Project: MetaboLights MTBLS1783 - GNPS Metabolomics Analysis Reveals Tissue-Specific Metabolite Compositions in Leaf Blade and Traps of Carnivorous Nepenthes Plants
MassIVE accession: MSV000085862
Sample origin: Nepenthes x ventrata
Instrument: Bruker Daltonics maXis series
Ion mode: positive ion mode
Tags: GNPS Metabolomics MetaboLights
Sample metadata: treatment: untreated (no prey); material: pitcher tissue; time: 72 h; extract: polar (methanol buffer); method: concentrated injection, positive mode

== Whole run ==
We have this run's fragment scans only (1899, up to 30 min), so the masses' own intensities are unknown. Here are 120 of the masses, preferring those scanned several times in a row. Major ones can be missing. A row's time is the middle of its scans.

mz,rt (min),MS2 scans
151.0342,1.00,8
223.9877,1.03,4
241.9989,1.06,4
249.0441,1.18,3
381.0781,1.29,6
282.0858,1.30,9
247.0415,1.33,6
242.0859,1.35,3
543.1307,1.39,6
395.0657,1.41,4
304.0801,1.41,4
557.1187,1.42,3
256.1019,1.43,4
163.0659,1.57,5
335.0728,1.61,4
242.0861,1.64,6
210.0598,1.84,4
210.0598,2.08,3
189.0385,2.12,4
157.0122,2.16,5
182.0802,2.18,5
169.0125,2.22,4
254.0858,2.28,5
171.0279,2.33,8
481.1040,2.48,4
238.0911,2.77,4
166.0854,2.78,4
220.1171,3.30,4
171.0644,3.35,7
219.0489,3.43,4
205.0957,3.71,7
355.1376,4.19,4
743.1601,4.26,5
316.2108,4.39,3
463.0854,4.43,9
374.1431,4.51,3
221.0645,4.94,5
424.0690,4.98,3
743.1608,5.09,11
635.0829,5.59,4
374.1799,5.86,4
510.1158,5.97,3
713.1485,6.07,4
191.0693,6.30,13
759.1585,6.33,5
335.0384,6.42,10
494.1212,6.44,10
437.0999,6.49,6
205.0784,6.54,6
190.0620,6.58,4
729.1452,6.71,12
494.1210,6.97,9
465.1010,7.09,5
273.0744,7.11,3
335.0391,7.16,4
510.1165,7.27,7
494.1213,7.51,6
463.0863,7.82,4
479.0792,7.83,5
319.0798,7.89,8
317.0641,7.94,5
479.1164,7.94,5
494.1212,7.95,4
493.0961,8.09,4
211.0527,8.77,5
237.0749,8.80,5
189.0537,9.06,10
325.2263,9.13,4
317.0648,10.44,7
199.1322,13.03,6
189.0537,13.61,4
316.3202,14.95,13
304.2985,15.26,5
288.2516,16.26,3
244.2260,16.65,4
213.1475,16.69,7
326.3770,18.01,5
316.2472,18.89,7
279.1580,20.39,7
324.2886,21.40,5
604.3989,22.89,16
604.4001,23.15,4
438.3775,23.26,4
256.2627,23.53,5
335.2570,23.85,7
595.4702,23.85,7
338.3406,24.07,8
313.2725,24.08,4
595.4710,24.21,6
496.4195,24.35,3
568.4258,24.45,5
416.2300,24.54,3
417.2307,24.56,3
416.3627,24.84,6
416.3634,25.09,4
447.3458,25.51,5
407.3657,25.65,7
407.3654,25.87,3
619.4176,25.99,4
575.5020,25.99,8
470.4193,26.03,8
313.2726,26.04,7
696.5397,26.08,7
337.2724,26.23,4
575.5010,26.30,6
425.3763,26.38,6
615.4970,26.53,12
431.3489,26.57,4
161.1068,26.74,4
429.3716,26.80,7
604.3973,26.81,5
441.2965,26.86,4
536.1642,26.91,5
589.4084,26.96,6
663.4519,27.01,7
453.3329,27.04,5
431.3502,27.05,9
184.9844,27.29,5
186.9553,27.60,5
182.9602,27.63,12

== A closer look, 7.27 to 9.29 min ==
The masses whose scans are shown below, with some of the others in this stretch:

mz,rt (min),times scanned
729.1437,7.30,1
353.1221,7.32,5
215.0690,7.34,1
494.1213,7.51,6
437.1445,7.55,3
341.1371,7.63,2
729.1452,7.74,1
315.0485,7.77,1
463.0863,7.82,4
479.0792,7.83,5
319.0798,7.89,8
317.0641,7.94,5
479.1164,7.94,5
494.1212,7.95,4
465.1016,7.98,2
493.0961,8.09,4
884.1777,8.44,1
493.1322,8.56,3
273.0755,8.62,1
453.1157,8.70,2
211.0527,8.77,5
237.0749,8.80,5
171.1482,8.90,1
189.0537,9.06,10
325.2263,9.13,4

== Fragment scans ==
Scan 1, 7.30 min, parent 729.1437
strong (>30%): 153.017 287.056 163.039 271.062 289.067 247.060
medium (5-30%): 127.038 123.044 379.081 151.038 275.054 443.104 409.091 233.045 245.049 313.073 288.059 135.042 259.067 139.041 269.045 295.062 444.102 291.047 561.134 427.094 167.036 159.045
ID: Ion C37H29O16+, likely [M+H]+ of C37H28O16; structure open. This scan alone may not settle the call.
Assigned peaks: 123.044 C7H7O2+; 127.038 C6H7O3+; 153.017 C7H5O4+; 163.039 C9H7O3+; 233.045 C12H9O5+; 245.049 C6H13O10+; 247.060 C13H11O5+; 269.045 C15H9O5+; 275.054 C14H11O6+; 379.081 C21H15O7+; 409.091 C22H17O8+; 427.094 C29H15O4+; 444.102 C22H20O10+•

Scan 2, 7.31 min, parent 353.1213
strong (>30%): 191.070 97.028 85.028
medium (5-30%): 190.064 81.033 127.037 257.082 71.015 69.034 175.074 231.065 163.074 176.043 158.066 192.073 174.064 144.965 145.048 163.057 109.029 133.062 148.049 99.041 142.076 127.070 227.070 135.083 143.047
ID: Ion C17H21O8+, likely [M+H]+ of C17H20O8; structure open.
Assigned peaks: 69.034 C4H5O+; 81.033 C5H5O+; 85.028 C4H5O2+; 97.028 C5H5O2+; 109.029 C6H5O2+; 175.074 C11H11O2+; 191.070 C11H11O3+; 227.070 C14H11O3+; 231.065 C13H11O4+

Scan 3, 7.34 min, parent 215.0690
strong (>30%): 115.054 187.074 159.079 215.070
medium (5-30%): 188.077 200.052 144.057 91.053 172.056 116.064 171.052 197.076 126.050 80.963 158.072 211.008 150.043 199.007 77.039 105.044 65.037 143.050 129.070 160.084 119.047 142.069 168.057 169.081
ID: Composition C13H11O3+; not identified further. This scan alone may not settle the call.

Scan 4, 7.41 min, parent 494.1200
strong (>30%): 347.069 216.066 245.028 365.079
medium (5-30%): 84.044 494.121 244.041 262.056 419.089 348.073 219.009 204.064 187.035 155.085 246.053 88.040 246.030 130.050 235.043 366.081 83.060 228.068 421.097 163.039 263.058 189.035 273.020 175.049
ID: Ion C21H24N3O9S+, likely [M+H]+ of C21H23N3O9S; structure open. Likely class: Carboxylic acids and derivatives.
Assigned peaks: 83.060 C4H7N2+; 84.044 C4H6NO+; 130.050 C5H8NO3+; 155.085 C12H11+; 163.039 C9H7O3+; 187.035 C6H7N2O5+; 204.064 C11H10NO3+; 216.066 C12H10NO3+; 228.068 C10H14NO3S+; 245.028 C9H9O8+; 262.056 C9H12NO8+; 273.020 C14H9O4S+; 347.069 C16H15N2O5S+; 365.079 C16H17N2O6S+; 419.089 C19H19N2O7S+ (C2H5NO2 lost); 494.121 precursor
Candidates for C21H23N3O9S [M+H]+, with the chance of each: CC1=C(SCC(NC(=O)CCC(N)C(=O)O)C(=O)NCC(=O)O)C(=O)c2c(O)cccc2C1=O (0.50); something else (0.50)

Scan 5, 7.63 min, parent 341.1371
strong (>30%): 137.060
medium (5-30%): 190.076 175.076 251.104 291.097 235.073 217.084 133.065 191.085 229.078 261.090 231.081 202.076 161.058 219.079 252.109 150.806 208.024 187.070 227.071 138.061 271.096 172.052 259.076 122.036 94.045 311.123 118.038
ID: Composition C20H21O5+; not identified further.
Assigned peaks: 133.065 C9H9O+; 137.060 C8H9O2+; 161.058 C10H9O2+; 175.076 C11H11O2+; 190.076 C15H10+•; 191.085 C15H11+; 202.076 C16H10+•; 217.084 C13H13O3+; 219.079 C16H11O+; 227.071 C14H11O3+; 231.081 C17H11O+; 259.076 C18H11O2+; 261.090 C18H13O2+; 271.096 C16H15O4+ (C4H6O lost)
Candidates for C20H22O6 [M+H-H2O]+, with the chance of each: Deoxypumilin, C=C1C(=O)OC2C3C(C)=CC(=O)C3=C(C)C(OC(=O)C(C)=CC)C(O)C12 (0.14); something else (0.86)

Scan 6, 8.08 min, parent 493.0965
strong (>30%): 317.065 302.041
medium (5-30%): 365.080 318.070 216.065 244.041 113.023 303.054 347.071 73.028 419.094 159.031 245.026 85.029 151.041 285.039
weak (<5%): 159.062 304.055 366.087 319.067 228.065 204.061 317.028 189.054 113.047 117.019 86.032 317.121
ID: [M+H]+ of C22H20O13; probably COc1cc(-c2oc3cc(O)cc(O)c3c(=O)c2OC2OC(C(=O)O)C(O)C(O)C2O)ccc1O or a near isomer.
Assigned peaks: 73.028 C3H5O2+; 85.029 C4H5O2+; 113.023 C5H5O3+; 285.039 C15H9O6+; 302.041 C15H10O7+•; 317.065 C16H13O7+; 419.094 C20H19O10+ (C2H2O3 lost)
Candidates for C22H20O13 [M+H]+, with the chance of each: COc1cc(-c2oc3cc(O)cc(O)c3c(=O)c2OC2OC(C(=O)O)C(O)C(O)C2O)ccc1O (0.45); COc1cc(-c2oc3cc(O)cc(O)c3c(=O)c2OC(=O)C(O)C(O)C(O)C(O)C=O)ccc1O (0.06); something else (0.49)

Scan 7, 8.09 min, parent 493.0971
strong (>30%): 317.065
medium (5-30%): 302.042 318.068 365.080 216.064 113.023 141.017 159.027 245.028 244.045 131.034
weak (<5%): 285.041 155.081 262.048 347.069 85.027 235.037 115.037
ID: [M+H]+ of C22H20O13; probably COc1cc(-c2oc3cc(O)cc(O)c3c(=O)c2OC2OC(C(=O)O)C(O)C(O)C2O)ccc1O or a near isomer.
Assigned peaks: 113.023 C5H5O3+; 131.034 C5H7O4+; 141.017 C6H5O4+; 245.028 C9H9O8+; 302.042 C15H10O7+•; 317.065 C16H13O7+
Candidates for C22H20O13 [M+H]+, with the chance of each: COc1cc(-c2oc3cc(O)cc(O)c3c(=O)c2OC2OC(C(=O)O)C(O)C(O)C2O)ccc1O (0.45); COc1cc(-c2oc3cc(O)cc(O)c3c(=O)c2OC(=O)C(O)C(O)C(O)C(O)C=O)ccc1O (0.06); something else (0.49)

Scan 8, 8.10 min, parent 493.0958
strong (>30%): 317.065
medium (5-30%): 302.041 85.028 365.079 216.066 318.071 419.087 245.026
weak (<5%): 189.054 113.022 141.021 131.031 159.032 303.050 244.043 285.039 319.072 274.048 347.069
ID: [M+H]+ of C22H20O13; probably COc1cc(-c2oc3cc(O)cc(O)c3c(=O)c2OC2OC(C(=O)O)C(O)C(O)C2O)ccc1O or a near isomer. Likely class: Flavonoids.
Assigned peaks: 85.028 C4H5O2+; 189.054 C11H9O3+; 302.041 C15H10O7+•; 317.065 C16H13O7+
Candidates for C22H20O13 [M+H]+, with the chance of each: COc1cc(-c2oc3cc(O)cc(O)c3c(=O)c2OC2OC(C(=O)O)C(O)C(O)C2O)ccc1O (0.46); COc1cc(-c2oc3cc(O)cc(O)c3c(=O)c2OC(=O)C(O)C(O)C(O)C(O)C=O)ccc1O (0.06); something else (0.48)

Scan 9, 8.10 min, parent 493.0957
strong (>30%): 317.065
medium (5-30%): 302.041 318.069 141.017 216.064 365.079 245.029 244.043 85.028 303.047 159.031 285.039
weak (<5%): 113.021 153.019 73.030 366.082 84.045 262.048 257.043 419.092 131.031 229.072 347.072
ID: C22H20O13, [M+H]+: 6-[5,7-dihydroxy-2-(4-hydroxy-3-methoxyphenyl)-4-oxochromen-3-yl]oxy-3,4,5-trihydroxyoxane-2-carboxylic acid or an isomer (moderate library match). COc1cc(-c2oc3cc(O)cc(O)c3c(=O)c2OC2OC(C(=O)O)C(O)C(O)C2O)ccc1O.
Assigned peaks: 85.028 C4H5O2+; 141.017 C6H5O4+; 257.043 C14H9O5+; 285.039 C15H9O6+; 302.041 C15H10O7+•; 303.047 C15H11O7+; 317.065 C16H13O7+

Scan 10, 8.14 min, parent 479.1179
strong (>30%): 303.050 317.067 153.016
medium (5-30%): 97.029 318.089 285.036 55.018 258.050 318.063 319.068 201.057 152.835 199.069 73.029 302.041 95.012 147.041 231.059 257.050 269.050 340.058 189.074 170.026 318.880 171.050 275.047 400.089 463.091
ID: Composition C22H23O12+; not identified further.

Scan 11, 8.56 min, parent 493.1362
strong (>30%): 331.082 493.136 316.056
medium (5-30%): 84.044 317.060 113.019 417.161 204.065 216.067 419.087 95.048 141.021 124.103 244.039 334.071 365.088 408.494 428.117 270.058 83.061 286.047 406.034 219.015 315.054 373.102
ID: Low-mass fragments fit 84.044 C4H6NO+, 83.061 C4H7N2+.

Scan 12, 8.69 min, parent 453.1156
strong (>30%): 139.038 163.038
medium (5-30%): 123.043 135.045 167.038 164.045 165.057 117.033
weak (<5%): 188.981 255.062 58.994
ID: Ion C24H21O9+, likely [M+H]+ of C24H20O9; structure open. Likely class: Flavonoids.
Assigned peaks: 117.033 C8H5O+; 123.043 C7H7O2+; 139.038 C7H7O3+; 163.038 C9H7O3+
Candidates for C24H20O9 [M+H]+, with the chance of each: O=C(C=Cc1ccc(O)c(O)c1)OC1Cc2c(O)cc(O)cc2OC1c1ccc(O)c(O)c1 (0.51); Cinchonain-Ib, O=C1CC(c2ccc(O)c(O)c2)c2c(cc(O)c3c2OC(c2ccc(O)c(O)c2)C(O)C3)O1 (0.03); something else (0.46)

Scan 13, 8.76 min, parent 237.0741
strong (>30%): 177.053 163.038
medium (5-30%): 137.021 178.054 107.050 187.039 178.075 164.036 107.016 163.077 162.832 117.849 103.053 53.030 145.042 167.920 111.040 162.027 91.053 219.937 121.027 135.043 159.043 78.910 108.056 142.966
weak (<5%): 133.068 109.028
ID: Best ion formula, uncertain: C12H13O5+.
Assigned peaks: 91.053 C7H7+; 103.053 C8H7+; 121.027 C7H5O2+; 135.043 C8H7O2+; 159.043 C10H7O2+ (C2H6O3 lost); 163.038 C9H7O3+ (C3H6O2 lost); 177.053 C10H9O3+ (C2H4O2 lost); 187.039 C11H7O3+

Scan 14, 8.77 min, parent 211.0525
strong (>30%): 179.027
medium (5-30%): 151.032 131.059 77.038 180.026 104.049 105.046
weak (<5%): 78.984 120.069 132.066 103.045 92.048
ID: Ion C9H11N2O2S+, likely [M+H]+ of C9H10N2O2S; structure open.
Assigned peaks: 77.038 C6H5+; 78.984 CH3O2S+; 104.049 C7H6N+; 131.059 C8H7N2+ (CH4O2S lost); 151.032 C7H7N2S+ (C2H4O2 lost); 179.027 C8H7N2OS+ (CH4O lost)

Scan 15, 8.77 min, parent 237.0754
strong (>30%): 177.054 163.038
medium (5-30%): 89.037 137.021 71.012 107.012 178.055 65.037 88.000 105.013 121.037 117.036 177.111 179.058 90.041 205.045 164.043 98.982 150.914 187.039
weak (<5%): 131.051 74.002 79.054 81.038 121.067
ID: Best ion formula, uncertain: C12H13O5+. This scan alone may not settle the call.
Assigned peaks: 71.012 C3H3O2+; 79.054 C6H7+; 89.037 C7H5+; 163.038 C9H7O3+ (C3H6O2 lost); 177.054 C10H9O3+ (C2H4O2 lost); 187.039 C11H7O3+

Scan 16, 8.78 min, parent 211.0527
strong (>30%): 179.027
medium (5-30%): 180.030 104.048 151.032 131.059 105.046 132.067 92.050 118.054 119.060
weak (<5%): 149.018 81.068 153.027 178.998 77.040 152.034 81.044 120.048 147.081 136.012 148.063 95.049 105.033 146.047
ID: Ion C9H11N2O2S+, likely [M+H]+ of C9H10N2O2S; structure open. This scan alone may not settle the call.
Assigned peaks: 104.048 C7H6N+; 119.060 C7H7N2+ (C2H4O2S lost); 151.032 C7H7N2S+ (C2H4O2 lost); 179.027 C8H7N2OS+ (CH4O lost)

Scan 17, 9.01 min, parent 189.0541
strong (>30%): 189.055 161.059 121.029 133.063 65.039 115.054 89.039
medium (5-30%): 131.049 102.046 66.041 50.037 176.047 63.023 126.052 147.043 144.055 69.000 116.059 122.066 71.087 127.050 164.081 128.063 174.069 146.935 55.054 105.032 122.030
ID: [M+H]+ of C11H8O3; a weak lead is Plumbagin, CC1=CC(=O)c2c(O)cccc2C1=O or something close to it.
Assigned peaks: 63.023 C5H3+; 65.039 C5H5+; 102.046 C8H6+•; 115.054 C9H7+ (C2H2O3 lost); 121.029 C7H5O2+ (C4H4O lost); 131.049 C9H7O+ (C2H2O2 lost); 147.043 C9H7O2+ (C2H2O lost); 161.059 C10H9O2+ (CO lost); 176.047 C10H8O3+•; 189.055 precursor
Candidates for C11H8O3 [M+H]+, with the chance of each: Plumbagin, CC1=CC(=O)c2c(O)cccc2C1=O (0.31); Isoplumbagin, CC1=CC(=O)c2cccc(O)c2C1=O (0.07); something else (0.62)

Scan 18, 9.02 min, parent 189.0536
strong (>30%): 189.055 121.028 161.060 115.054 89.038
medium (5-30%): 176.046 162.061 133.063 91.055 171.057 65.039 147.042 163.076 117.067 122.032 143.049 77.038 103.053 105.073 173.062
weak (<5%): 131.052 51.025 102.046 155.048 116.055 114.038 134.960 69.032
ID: [M+H]+ of C11H8O3; probably Plumbagin, CC1=CC(=O)c2c(O)cccc2C1=O or a near isomer.
Assigned peaks: 65.039 C5H5+; 69.032 C4H5O+; 77.038 C6H5+; 89.038 C7H5+; 91.055 C7H7+ (C4H2O3 lost); 115.054 C9H7+ (C2H2O3 lost); 121.028 C7H5O2+ (C4H4O lost); 143.049 C10H7O+ (CH2O2 lost); 161.060 C10H9O2+ (CO lost); 176.046 C10H8O3+•; 189.055 precursor
Candidates for C11H8O3 [M+H]+, with the chance of each: Plumbagin, CC1=CC(=O)c2c(O)cccc2C1=O (0.28); Isoplumbagin, CC1=CC(=O)c2cccc(O)c2C1=O (0.07); something else (0.65)

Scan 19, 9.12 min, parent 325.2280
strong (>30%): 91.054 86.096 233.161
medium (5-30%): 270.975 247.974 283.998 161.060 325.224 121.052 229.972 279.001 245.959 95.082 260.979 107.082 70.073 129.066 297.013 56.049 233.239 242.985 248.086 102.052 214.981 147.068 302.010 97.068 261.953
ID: Composition C21H29N2O+; not identified further. This scan alone may not settle the call.
Assigned peaks: 56.049 C3H6N+; 86.096 C5H12N+; 91.054 C7H7+; 121.052 C7H7NO+•; 325.224 precursor

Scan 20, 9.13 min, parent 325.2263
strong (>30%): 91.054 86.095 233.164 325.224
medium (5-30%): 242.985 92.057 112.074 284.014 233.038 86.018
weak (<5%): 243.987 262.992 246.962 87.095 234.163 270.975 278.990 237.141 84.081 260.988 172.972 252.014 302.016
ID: Composition C21H29N2O+; not identified further. This scan alone may not settle the call.
Assigned peaks: 86.095 C5H12N+; 91.054 C7H7+; 233.164 C14H21N2O+ (C7H8 lost); 325.224 precursor

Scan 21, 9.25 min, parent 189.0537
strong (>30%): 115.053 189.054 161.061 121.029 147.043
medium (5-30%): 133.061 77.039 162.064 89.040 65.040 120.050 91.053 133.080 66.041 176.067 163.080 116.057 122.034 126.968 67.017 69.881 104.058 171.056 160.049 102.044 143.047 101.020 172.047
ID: [M+H]+ of C11H8O3; best candidate, uncertain: Plumbagin, CC1=CC(=O)c2c(O)cccc2C1=O. Likely class: Naphthalenes. This scan alone may not settle the call.
Assigned peaks: 67.017 C4H3O+; 77.039 C6H5+; 91.053 C7H7+ (C4H2O3 lost); 115.053 C9H7+ (C2H2O3 lost); 121.029 C7H5O2+ (C4H4O lost); 147.043 C9H7O2+ (C2H2O lost); 189.054 precursor
Candidates for C11H8O3 [M+H]+, with the chance of each: Plumbagin, CC1=CC(=O)c2c(O)cccc2C1=O (0.55); Isoplumbagin, CC1=CC(=O)c2cccc(O)c2C1=O (0.06); something else (0.39)

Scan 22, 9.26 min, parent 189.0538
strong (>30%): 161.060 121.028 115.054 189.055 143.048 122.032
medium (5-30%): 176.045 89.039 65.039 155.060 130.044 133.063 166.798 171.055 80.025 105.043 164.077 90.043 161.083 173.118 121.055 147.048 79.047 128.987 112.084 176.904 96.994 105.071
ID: Composition C11H9O3+; not identified further. Likely class: Naphthalenes. This scan alone may not settle the call.
Assigned peaks: 80.025 C5H4O+•; 89.039 C7H5+; 105.071 C8H9+ (C3O3 lost); 115.054 C9H7+ (C2H2O3 lost); 121.028 C7H5O2+ (C4H4O lost); 143.048 C10H7O+ (CH2O2 lost); 176.045 C10H8O3+•; 189.055 precursor

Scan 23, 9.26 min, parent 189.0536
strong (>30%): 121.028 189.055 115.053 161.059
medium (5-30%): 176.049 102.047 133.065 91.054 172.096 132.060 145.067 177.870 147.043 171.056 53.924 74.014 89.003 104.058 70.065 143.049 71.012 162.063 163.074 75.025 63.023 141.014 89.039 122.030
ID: [M+H]+ of C11H8O3; best candidate, uncertain: Plumbagin, CC1=CC(=O)c2c(O)cccc2C1=O. Likely class: Naphthalenes. This scan alone may not settle the call.
Assigned peaks: 63.023 C5H3+; 71.012 C3H3O2+; 89.039 C7H5+; 91.054 C7H7+ (C4H2O3 lost); 115.053 C9H7+ (C2H2O3 lost); 121.028 C7H5O2+ (C4H4O lost); 133.065 C9H9O+ (C2O2 lost); 143.049 C10H7O+ (CH2O2 lost); 161.059 C10H9O2+ (CO lost); 189.055 precursor
Candidates for C11H8O3 [M+H]+, with the chance of each: Plumbagin, CC1=CC(=O)c2c(O)cccc2C1=O (0.55); Isoplumbagin, CC1=CC(=O)c2cccc(O)c2C1=O (0.06); something else (0.39)

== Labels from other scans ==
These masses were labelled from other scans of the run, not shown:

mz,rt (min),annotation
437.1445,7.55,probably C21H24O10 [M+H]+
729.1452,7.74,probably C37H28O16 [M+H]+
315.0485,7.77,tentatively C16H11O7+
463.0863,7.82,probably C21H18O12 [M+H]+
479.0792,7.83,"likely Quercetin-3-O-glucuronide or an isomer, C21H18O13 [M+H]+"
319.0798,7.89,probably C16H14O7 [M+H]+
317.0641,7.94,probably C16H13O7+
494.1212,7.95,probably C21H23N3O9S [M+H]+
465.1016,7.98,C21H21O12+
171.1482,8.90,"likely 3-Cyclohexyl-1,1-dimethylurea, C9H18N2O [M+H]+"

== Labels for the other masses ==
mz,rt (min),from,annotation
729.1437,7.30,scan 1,probably C37H28O16 [M+H]+
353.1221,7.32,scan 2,probably C17H20O8 [M+H]+
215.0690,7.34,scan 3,probably C13H11O3+
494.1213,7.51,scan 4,probably C21H23N3O9S [M+H]+
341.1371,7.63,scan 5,C20H21O5+
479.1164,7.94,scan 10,probably C22H23O12+
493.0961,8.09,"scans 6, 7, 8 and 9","likely COc1cc(-c2oc3cc(O)cc(O)c3c(=O)c2OC2OC(C(=O)O)C(O)C(O)C2O)ccc1O or an isomer, C22H20O13 [M+H]+"
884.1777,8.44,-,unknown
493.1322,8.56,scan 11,unknown
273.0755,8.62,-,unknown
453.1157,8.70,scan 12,probably C24H20O9 [M+H]+
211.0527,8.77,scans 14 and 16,probably C9H10N2O2S [M+H]+
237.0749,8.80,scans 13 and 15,tentatively C12H13O5+
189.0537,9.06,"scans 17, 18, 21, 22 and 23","likely Plumbagin or an isomer, C11H8O3 [M+H]+"
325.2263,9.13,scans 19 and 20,probably C21H29N2O+